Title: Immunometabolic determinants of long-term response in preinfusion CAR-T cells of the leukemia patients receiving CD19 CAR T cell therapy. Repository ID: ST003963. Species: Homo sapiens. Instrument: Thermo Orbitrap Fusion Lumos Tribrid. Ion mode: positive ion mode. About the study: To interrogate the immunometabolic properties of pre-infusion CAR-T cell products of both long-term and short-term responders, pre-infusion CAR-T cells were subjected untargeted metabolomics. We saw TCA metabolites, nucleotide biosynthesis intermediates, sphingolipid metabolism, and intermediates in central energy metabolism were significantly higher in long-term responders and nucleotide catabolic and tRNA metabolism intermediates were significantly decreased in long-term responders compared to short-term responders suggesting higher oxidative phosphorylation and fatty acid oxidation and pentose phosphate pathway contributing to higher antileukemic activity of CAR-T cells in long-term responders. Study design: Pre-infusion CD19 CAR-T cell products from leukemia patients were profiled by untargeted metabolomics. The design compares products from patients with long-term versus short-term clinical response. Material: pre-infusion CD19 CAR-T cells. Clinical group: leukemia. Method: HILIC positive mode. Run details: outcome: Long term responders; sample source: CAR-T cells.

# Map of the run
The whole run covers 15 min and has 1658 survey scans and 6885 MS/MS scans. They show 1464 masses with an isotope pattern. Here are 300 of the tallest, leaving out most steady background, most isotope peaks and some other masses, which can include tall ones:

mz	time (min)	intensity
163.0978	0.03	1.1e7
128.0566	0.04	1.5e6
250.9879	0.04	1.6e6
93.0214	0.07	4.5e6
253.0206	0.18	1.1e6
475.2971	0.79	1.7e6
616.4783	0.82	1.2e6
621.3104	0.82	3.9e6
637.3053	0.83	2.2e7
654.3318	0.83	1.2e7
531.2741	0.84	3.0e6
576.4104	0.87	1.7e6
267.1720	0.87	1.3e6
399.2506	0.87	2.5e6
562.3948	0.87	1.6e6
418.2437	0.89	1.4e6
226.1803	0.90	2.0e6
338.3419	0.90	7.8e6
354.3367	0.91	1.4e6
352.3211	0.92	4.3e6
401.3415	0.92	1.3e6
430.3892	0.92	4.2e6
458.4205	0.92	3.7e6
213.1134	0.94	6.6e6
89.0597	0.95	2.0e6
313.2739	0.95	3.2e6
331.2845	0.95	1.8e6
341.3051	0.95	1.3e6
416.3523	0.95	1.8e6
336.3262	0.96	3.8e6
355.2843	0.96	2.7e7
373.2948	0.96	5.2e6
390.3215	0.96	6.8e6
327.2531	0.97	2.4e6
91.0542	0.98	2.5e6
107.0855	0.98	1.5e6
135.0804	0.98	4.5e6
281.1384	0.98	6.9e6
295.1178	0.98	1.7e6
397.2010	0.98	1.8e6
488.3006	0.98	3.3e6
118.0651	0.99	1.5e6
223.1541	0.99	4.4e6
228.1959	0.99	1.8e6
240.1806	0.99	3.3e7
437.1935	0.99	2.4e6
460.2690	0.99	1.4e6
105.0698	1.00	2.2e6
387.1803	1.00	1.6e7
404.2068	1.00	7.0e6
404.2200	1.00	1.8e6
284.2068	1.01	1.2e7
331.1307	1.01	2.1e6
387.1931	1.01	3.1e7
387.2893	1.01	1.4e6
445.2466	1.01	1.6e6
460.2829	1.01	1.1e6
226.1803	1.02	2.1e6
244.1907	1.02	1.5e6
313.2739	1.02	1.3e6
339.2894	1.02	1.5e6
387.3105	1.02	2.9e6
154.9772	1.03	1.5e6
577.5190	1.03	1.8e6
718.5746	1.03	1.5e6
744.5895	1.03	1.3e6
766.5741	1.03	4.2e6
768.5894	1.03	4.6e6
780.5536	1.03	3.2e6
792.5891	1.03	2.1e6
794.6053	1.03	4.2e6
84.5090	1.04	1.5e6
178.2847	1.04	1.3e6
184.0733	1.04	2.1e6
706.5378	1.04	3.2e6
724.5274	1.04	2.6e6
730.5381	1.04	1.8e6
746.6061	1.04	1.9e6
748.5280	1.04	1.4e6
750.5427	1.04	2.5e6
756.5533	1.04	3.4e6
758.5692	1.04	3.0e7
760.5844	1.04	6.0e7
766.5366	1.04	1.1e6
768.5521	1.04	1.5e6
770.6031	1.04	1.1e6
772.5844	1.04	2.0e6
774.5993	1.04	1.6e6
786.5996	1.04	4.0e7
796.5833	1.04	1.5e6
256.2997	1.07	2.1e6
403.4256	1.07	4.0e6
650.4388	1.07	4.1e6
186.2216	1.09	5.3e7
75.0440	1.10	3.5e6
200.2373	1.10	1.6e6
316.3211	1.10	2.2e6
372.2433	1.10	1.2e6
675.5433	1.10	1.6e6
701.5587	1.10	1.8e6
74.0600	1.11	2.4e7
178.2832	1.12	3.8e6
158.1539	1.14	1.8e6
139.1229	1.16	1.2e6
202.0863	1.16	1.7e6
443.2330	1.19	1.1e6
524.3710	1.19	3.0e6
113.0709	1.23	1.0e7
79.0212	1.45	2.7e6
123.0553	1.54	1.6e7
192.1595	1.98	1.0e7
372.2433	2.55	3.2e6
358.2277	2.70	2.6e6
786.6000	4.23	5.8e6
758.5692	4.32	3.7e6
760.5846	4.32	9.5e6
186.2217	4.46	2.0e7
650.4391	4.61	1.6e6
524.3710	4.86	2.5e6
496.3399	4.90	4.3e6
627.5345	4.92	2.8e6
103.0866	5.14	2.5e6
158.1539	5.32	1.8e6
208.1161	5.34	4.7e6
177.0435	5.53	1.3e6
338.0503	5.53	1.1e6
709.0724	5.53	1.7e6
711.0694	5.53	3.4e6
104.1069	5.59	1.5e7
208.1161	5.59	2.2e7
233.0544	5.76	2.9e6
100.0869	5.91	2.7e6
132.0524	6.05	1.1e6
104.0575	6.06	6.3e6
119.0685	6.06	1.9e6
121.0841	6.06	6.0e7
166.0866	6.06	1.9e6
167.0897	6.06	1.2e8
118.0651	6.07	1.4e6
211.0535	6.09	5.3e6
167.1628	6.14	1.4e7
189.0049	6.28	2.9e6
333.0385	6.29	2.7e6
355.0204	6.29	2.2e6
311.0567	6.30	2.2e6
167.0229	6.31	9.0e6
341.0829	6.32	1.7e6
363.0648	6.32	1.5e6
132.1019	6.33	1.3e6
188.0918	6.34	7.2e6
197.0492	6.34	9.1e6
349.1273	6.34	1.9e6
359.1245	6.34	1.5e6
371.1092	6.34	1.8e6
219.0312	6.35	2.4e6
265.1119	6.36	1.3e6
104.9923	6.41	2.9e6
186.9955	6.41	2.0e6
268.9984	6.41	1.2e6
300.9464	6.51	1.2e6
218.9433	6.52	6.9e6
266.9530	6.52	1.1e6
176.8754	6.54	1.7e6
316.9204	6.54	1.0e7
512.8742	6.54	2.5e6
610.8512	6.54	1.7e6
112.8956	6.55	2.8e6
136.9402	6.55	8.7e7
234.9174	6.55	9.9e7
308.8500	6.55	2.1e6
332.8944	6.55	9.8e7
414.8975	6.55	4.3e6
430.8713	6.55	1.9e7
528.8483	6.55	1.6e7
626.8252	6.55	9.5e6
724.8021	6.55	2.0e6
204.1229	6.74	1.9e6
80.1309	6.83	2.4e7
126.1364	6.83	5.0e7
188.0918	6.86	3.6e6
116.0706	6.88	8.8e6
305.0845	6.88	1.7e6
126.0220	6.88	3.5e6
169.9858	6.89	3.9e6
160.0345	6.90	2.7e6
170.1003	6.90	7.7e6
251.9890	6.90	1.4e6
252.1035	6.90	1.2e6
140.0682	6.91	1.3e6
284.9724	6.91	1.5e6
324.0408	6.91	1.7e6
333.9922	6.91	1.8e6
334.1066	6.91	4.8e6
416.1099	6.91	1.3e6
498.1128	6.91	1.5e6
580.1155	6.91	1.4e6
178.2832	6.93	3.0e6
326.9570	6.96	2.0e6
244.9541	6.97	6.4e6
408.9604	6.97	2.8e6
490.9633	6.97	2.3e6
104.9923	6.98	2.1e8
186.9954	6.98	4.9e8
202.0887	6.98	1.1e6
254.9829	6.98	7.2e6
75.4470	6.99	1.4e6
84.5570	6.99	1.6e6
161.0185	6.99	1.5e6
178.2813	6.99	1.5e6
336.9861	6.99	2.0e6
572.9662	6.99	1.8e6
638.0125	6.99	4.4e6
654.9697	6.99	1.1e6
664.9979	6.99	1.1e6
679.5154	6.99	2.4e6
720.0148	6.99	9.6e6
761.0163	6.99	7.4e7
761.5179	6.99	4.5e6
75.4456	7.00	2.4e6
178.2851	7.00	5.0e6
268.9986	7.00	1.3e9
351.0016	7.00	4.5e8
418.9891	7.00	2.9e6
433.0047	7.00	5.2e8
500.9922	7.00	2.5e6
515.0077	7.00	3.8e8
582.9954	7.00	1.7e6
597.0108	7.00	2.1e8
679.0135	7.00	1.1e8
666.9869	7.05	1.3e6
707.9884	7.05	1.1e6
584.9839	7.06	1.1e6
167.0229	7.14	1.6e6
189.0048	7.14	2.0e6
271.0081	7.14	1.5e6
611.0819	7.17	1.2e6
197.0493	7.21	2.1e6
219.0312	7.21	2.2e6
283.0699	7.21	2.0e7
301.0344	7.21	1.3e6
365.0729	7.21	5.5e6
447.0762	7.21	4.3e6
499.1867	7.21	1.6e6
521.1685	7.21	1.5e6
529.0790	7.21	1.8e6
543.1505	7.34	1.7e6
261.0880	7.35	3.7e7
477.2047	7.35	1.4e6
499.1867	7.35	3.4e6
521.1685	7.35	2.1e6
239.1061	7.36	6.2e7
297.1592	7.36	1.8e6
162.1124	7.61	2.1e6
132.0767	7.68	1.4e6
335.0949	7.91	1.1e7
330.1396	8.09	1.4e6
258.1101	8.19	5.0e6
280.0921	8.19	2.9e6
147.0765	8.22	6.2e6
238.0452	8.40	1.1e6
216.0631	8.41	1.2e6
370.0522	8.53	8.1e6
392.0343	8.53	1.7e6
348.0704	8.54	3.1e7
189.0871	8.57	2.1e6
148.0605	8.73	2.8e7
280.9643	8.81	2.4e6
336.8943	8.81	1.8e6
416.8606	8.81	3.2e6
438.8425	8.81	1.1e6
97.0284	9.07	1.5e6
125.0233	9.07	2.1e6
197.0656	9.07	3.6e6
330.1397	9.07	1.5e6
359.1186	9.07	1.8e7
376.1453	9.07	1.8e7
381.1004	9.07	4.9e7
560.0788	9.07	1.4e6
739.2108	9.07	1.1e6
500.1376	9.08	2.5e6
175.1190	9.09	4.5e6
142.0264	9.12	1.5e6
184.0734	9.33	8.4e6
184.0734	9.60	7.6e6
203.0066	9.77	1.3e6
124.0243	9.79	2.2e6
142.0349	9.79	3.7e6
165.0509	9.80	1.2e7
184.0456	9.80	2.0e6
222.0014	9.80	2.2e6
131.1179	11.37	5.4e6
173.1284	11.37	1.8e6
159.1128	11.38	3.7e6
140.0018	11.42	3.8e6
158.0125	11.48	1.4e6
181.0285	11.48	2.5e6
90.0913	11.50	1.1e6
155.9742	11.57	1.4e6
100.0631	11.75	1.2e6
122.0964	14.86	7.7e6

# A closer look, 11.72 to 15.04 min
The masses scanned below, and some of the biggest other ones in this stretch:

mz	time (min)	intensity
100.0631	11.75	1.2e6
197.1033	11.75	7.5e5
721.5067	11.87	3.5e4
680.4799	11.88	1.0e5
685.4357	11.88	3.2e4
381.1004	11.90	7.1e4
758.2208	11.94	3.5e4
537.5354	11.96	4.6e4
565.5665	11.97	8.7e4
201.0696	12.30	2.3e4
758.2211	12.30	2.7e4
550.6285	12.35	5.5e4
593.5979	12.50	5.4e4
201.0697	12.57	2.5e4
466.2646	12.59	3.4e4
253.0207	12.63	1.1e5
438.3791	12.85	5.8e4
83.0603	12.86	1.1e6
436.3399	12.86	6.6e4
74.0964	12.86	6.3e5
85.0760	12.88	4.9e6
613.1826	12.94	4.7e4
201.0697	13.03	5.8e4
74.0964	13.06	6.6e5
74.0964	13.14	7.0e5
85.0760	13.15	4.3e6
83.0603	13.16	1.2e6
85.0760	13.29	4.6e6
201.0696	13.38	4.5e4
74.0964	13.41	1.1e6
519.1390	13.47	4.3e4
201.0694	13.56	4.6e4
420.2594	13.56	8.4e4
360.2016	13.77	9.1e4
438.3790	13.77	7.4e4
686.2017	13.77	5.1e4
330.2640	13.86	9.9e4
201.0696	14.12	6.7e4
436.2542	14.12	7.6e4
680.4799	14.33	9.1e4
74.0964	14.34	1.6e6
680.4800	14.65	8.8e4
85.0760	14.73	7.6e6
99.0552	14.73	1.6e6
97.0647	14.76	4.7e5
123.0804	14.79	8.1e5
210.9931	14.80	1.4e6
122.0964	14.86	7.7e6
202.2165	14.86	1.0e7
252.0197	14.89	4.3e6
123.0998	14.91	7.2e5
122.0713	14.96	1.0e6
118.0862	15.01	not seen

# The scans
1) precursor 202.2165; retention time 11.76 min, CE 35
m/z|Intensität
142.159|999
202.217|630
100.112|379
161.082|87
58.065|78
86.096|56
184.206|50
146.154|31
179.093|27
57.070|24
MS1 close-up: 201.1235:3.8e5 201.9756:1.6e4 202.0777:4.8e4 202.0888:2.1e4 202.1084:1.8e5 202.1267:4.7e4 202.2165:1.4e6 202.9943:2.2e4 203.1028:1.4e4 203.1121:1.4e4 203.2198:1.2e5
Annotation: C12H28NO+; most likely C12H27NO as [M+H]+. No structure assigned. Confidence 0.97. Class: Organonitrogen compounds.
Fragment ions:
  58.065 C3H8N+
  86.096 C5H12N+
  100.112 C6H14N+
  142.159 C9H20N+ (C3H8O lost)
  184.206 C12H26N+ (H2O lost)
  202.217 C12H28NO+ (precursor)
Structure candidates for C12H27NO [M+H]+, most likely first:
  4-(dibutylamino)butan-2-ol, CCCCN(CCCC)CCC(C)O (in silico) 0.17
  not listed 0.83

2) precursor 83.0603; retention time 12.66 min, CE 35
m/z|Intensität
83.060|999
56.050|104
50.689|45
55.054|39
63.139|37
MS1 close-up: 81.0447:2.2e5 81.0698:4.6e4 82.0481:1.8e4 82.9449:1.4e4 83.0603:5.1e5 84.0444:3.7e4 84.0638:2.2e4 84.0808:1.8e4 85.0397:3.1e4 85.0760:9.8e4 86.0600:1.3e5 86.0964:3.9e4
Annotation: Composition C4H7N2+; not identified further. May be an in-source fragment.

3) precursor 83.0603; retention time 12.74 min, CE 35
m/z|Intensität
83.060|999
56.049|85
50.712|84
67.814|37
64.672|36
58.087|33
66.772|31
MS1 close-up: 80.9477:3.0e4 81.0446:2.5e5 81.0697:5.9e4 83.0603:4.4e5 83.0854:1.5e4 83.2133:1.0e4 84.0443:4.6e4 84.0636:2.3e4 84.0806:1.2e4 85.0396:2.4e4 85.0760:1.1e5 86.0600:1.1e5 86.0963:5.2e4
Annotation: Composition C4H7N2+; not identified further. A better scan would help confirm this.

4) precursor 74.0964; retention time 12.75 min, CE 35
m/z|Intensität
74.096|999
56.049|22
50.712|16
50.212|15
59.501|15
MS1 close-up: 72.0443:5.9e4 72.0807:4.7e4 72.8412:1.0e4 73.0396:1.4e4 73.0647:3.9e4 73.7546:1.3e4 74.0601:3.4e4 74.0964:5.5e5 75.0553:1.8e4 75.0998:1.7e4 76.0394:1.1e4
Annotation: Best ion formula, uncertain: C4H12N+. A better scan would help confirm this.

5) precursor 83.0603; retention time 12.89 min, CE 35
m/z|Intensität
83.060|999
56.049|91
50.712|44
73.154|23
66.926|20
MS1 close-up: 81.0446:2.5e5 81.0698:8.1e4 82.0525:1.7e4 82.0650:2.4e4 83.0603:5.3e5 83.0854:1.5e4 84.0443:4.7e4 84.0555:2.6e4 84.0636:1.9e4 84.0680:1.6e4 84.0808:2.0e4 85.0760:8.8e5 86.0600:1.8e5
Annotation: C4H7N2+; most likely C4H6N2 as [M+H]+. No structure assigned. A better scan would help confirm this. Confidence 0.71.
Fragment ions:
  56.049 C3H6N+ (HCN lost)
  83.060 C4H7N2+ (precursor)
Structure candidates for C4H6N2 [M+H]+, most likely first:
  Fomepizole, Cc1cn[nH]c1 0.29
  1-Methylimidazole, Cn1ccnc1 0.04
  2-Methylimidazole, Cc1ncc[nH]1 0.03
  not listed 0.64

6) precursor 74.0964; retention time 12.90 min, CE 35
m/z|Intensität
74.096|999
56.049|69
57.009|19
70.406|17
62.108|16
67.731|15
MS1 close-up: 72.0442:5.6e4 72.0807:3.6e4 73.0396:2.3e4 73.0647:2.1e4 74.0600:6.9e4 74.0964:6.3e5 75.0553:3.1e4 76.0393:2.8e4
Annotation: Best ion formula, uncertain: C4H12N+. A better scan would help confirm this.

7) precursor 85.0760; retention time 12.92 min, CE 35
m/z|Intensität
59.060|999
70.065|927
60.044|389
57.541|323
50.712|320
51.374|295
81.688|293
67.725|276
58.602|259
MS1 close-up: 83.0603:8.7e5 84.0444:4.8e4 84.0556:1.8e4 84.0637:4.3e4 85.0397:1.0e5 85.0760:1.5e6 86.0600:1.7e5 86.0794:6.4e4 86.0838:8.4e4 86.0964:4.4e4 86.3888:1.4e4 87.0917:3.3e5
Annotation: Composition C4H9N2+; not identified further. May be an in-source fragment.

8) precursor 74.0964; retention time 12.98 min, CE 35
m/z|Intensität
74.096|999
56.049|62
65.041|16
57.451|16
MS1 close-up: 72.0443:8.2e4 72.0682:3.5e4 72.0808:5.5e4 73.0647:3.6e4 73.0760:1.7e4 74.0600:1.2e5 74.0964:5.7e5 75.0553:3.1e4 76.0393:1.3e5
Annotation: Best ion formula, uncertain: C4H12N+. A better scan would help confirm this.

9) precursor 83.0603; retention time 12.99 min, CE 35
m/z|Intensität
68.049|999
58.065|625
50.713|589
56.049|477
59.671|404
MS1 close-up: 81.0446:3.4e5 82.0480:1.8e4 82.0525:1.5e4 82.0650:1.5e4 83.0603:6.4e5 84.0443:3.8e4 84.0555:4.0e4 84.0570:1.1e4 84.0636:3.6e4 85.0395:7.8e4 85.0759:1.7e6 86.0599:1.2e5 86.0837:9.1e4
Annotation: Composition C4H7N2+; not identified further. May be an in-source fragment. Much of the strong signal is not assigned to this ion.

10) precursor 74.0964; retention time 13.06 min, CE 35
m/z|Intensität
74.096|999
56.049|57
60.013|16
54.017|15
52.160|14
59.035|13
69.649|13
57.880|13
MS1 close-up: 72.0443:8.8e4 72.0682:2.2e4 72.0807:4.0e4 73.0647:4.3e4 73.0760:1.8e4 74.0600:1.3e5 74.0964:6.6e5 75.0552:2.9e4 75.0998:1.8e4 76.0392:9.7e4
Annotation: Composition C4H12N+; not identified further. May be an in-source fragment.

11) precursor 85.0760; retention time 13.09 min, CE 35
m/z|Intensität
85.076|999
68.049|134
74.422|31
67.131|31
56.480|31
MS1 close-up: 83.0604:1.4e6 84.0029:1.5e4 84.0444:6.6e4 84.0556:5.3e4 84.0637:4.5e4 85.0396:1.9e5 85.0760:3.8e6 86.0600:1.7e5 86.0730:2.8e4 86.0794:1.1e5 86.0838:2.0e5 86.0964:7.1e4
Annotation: Composition C4H9N2+; not identified further. A better scan would help confirm this. Confidence 0.98.
Fragment ions:
  68.049 C4H6N+ (NH3 lost)
  85.076 C4H9N2+ (precursor)
Structure candidates for C4H8N2 [M+H]+, most likely first:
  4-aminobutanenitrile, N#CCCCN 0.20
  3,4-dihydro-2H-pyrrol-5-amine, NC1=NCCC1 0.04
  not listed 0.76

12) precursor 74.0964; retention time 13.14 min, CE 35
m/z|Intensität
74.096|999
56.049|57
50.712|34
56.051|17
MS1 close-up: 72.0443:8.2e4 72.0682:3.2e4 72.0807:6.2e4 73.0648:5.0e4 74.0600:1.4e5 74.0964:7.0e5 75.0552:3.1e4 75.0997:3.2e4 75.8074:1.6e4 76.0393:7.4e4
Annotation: Best ion formula, uncertain: C4H12N+. A better scan would help confirm this.

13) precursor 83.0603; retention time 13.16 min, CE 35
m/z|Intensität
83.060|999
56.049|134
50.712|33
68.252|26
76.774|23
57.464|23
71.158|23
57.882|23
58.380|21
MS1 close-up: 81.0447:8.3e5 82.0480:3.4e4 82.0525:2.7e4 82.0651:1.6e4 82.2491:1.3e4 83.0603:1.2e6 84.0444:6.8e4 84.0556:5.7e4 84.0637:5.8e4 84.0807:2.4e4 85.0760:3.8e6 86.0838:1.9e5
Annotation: Composition C4H7N2+; not identified further. A better scan would help confirm this.

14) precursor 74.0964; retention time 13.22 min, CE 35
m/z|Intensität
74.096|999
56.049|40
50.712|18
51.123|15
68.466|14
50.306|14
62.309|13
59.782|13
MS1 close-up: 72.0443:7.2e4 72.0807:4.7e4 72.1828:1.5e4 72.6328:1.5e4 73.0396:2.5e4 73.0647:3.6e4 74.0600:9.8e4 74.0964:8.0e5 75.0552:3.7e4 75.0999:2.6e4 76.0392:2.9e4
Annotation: Best ion formula, uncertain: C4H12N+. A better scan would help confirm this.

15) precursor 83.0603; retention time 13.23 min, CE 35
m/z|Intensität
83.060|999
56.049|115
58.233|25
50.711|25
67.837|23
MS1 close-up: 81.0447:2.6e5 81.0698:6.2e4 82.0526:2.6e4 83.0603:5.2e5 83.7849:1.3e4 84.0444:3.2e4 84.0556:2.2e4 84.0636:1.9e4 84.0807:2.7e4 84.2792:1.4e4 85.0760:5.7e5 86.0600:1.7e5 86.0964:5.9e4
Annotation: C4H7N2+; most likely C4H6N2 as [M+H]+. No structure assigned. Confidence 0.90. Class: Azoles. A better scan would help confirm this.
Fragment ions:
  56.049 C3H6N+ (HCN lost)
  83.060 C4H7N2+ (precursor)
Structure candidates for C4H6N2 [M+H]+, most likely first:
  Fomepizole, Cc1cn[nH]c1 0.47
  4-methylimidazole, Cc1cnc[nH]1 0.05
  N-methylpyrazole, Cn1cccn1 0.03
  not listed 0.45

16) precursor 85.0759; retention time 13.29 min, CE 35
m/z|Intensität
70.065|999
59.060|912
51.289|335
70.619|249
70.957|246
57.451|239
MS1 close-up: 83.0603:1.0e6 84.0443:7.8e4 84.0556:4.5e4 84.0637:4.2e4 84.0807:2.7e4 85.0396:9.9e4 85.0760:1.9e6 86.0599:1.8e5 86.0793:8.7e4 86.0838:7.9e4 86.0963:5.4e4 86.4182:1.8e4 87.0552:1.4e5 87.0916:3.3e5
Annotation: Composition C4H9N2+; not identified further.

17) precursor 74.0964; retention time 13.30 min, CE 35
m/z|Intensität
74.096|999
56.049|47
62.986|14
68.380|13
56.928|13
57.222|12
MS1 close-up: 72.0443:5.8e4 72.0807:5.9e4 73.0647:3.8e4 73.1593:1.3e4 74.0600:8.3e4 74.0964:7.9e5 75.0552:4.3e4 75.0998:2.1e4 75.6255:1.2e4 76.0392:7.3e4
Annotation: Composition C4H12N+; not identified further. May be an in-source fragment.

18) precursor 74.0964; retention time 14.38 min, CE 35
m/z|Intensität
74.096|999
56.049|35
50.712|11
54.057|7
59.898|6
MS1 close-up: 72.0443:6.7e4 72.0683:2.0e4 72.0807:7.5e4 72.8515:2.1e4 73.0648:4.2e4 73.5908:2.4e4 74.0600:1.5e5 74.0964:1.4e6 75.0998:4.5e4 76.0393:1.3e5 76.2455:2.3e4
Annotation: Composition C4H12N+; not identified further. May be an in-source fragment.

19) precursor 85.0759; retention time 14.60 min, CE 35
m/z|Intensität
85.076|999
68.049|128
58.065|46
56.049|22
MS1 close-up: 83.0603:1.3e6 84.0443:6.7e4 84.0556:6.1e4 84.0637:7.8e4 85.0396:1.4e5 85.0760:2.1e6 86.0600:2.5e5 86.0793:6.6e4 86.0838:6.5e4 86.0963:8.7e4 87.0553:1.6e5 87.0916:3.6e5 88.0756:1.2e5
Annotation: C4H9N2+; most likely C4H8N2 as [M+H]+. No structure assigned. Confidence 0.71.
Fragment ions:
  56.049 C3H6N+ (CH3N lost)
  58.065 C3H8N+ (HCN lost)
  68.049 C4H6N+ (NH3 lost)
  85.076 C4H9N2+ (precursor)
Structure candidates for C4H8N2 [M+H]+, most likely first:
  4-aminobutanenitrile, N#CCCCN 0.06
  2-methylpropane-1,3-diimine, CC(C=N)C=N 0.04
  not listed 0.90

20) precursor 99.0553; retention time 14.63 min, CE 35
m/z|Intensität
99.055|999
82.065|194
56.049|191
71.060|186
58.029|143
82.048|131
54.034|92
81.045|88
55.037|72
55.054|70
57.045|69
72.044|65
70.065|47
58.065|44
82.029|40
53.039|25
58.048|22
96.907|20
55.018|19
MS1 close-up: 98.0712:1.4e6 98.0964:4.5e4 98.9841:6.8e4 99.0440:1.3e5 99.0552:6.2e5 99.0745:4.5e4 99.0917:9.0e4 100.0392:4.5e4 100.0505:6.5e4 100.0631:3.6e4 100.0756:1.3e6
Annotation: Composition C4H7N2O+; not identified further. Confidence 1.00.
Fragment ions:
  54.034 C3H4N+ (CH3NO lost)
  55.018 C3H3O+ (CH4N2 lost)
  56.049 C3H6N+ (HNCO lost)
  57.045 C2H5N2+ (C2H2O lost)
  58.029 C2H4NO+ (C2H3N lost)
  71.060 C3H7N2+ (CO lost)
  72.044 C3H6NO+ (HCN lost)
  81.045 C4H5N2+ (H2O lost)
  82.029 C4H4NO+ (NH3 lost)
  99.055 C4H7N2O+ (precursor)

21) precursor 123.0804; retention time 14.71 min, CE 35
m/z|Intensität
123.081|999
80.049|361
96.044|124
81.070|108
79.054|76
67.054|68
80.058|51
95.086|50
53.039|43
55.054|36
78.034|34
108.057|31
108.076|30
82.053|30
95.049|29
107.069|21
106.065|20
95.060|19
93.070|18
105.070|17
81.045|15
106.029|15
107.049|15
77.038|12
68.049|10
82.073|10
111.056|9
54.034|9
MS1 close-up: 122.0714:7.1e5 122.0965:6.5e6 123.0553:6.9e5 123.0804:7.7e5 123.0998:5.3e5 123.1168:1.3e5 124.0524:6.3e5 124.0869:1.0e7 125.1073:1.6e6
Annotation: C8H11O+; most likely C8H10O as [M+H]+. No structure assigned. The spectrum may be mixed.

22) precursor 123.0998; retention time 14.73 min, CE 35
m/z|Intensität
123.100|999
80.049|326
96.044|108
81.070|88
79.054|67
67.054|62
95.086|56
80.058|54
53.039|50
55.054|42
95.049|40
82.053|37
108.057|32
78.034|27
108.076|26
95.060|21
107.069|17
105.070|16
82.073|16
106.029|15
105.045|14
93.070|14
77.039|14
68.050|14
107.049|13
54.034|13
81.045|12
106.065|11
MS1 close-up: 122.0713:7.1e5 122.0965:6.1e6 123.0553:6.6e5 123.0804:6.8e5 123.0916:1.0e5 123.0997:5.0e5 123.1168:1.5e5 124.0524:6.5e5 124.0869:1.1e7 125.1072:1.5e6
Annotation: Composition C8H12N+; not identified further. The selected precursor is its M+1 isotope peak. Confidence 0.94. The spectrum may be mixed.

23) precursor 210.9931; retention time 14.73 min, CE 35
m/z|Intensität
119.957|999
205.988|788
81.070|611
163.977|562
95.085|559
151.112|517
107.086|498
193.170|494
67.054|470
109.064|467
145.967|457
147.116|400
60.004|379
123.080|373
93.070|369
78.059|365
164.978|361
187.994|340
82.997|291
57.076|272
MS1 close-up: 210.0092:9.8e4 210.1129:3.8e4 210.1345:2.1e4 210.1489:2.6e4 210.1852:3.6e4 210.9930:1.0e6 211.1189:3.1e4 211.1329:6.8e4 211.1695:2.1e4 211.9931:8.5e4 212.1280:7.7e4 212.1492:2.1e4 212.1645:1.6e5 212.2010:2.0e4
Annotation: Reads as inorganic or metal-containing ion. A better scan would help confirm this. Confidence 0.78.

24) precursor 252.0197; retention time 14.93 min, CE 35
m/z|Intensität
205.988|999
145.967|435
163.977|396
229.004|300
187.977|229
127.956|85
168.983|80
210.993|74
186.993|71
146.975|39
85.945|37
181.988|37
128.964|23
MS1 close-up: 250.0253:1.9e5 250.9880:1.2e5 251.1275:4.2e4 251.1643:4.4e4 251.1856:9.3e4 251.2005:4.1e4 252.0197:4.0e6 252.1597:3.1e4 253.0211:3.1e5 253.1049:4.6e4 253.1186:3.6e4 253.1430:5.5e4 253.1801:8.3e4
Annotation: Reads as inorganic or metal-containing ion. Confidence 0.80.

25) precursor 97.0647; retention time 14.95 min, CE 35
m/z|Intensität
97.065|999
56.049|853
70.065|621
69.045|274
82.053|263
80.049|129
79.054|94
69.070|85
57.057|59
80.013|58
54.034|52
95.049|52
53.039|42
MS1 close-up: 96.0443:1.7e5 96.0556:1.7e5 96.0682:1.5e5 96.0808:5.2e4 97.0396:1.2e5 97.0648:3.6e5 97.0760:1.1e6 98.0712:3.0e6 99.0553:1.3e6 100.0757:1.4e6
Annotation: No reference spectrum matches. Formula: undetermined. Low-mass fragments fit 95.049 C6H7O+, 79.054 C6H7+, 69.070 C5H9+, 69.045 C3H5N2+, 56.049 C3H6N+, 54.034 C3H4N+. The spectrum may be mixed.

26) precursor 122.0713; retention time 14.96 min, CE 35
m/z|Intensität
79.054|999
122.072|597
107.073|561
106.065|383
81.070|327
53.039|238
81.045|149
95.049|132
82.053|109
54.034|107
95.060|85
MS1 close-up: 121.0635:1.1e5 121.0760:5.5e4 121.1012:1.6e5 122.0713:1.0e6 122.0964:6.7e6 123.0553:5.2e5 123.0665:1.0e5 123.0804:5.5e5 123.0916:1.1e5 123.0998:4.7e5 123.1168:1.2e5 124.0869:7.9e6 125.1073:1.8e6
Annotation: C6H8N3+; most likely C6H7N3 as [M+H]+. No structure assigned. The spectrum may be mixed.

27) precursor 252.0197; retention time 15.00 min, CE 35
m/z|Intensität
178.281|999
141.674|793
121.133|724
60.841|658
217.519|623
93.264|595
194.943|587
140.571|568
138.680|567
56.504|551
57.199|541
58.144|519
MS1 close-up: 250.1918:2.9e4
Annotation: Reads as inorganic or metal-containing ion. A better scan would help confirm this. Confidence 0.78.

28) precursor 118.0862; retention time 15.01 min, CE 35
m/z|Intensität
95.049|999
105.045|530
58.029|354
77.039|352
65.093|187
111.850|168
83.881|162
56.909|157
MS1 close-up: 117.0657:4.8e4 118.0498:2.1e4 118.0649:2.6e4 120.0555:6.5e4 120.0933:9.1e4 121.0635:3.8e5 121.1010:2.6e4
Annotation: Best ion formula, uncertain: C5H12NO2+. Much of the strong signal is not assigned to this ion.

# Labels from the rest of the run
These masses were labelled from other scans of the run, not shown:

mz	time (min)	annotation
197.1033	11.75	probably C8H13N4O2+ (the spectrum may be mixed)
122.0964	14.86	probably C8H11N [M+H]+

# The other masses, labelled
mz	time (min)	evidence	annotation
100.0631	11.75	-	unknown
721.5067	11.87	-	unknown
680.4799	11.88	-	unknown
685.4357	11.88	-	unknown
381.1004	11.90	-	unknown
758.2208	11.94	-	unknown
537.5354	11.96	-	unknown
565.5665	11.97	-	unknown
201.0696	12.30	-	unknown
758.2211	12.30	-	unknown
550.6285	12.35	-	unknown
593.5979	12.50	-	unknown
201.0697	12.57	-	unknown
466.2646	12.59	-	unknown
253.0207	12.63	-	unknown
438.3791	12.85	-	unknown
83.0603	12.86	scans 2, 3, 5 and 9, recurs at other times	probably C4H6N2 [M+H]+ (perhaps background, or a peak's tail)
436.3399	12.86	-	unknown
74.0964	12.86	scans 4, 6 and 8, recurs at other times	tentatively C4H12N+ (perhaps background, or a peak's tail)
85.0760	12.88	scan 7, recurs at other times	probably C4H9N2+ (perhaps background, or a peak's tail)
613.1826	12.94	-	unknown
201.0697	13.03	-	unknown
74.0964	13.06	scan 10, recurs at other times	probably C4H12N+ (perhaps background, or a peak's tail)
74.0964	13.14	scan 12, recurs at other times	tentatively C4H12N+ (perhaps background, or a peak's tail)
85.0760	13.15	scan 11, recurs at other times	probably C4H9N2+ (perhaps background, or a peak's tail)
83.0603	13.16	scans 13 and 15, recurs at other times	probably C4H6N2 [M+H]+ (perhaps background, or a peak's tail)
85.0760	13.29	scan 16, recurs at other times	probably C4H9N2+ (perhaps background, or a peak's tail)
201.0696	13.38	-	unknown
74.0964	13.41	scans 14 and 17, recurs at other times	tentatively C4H12N+ (perhaps background, or a peak's tail)
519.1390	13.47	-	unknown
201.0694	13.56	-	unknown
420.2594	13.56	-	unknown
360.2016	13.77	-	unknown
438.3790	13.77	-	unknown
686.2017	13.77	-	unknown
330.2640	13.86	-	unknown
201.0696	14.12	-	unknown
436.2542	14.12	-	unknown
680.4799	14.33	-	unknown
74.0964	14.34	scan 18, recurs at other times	probably C4H12N+ (perhaps background, or a peak's tail)
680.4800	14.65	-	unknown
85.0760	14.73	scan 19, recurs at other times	probably C4H8N2 [M+H]+ (perhaps background, or a peak's tail)
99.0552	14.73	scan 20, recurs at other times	C4H7N2O+ (perhaps background, or a peak's tail)
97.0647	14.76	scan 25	unknown
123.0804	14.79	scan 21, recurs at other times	probably C8H10O [M+H]+ (the spectrum may be mixed) (perhaps background, or a peak's tail)
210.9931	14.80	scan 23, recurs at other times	probably an inorganic or metal-containing ion (perhaps background, or a peak's tail)
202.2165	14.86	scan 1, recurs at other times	probably C12H27NO [M+H]+ (perhaps background, or a peak's tail)
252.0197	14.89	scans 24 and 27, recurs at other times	probably an inorganic or metal-containing ion (perhaps background, or a peak's tail)
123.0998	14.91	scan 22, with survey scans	probably an isotope peak of 122.0964
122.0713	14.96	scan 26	probably C6H7N3 [M+H]+ (the spectrum may be mixed)
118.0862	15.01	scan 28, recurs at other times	tentatively C5H12NO2+ (the spectrum may be mixed) (not in the survey scan, so doubtful) (perhaps background, or a peak's tail)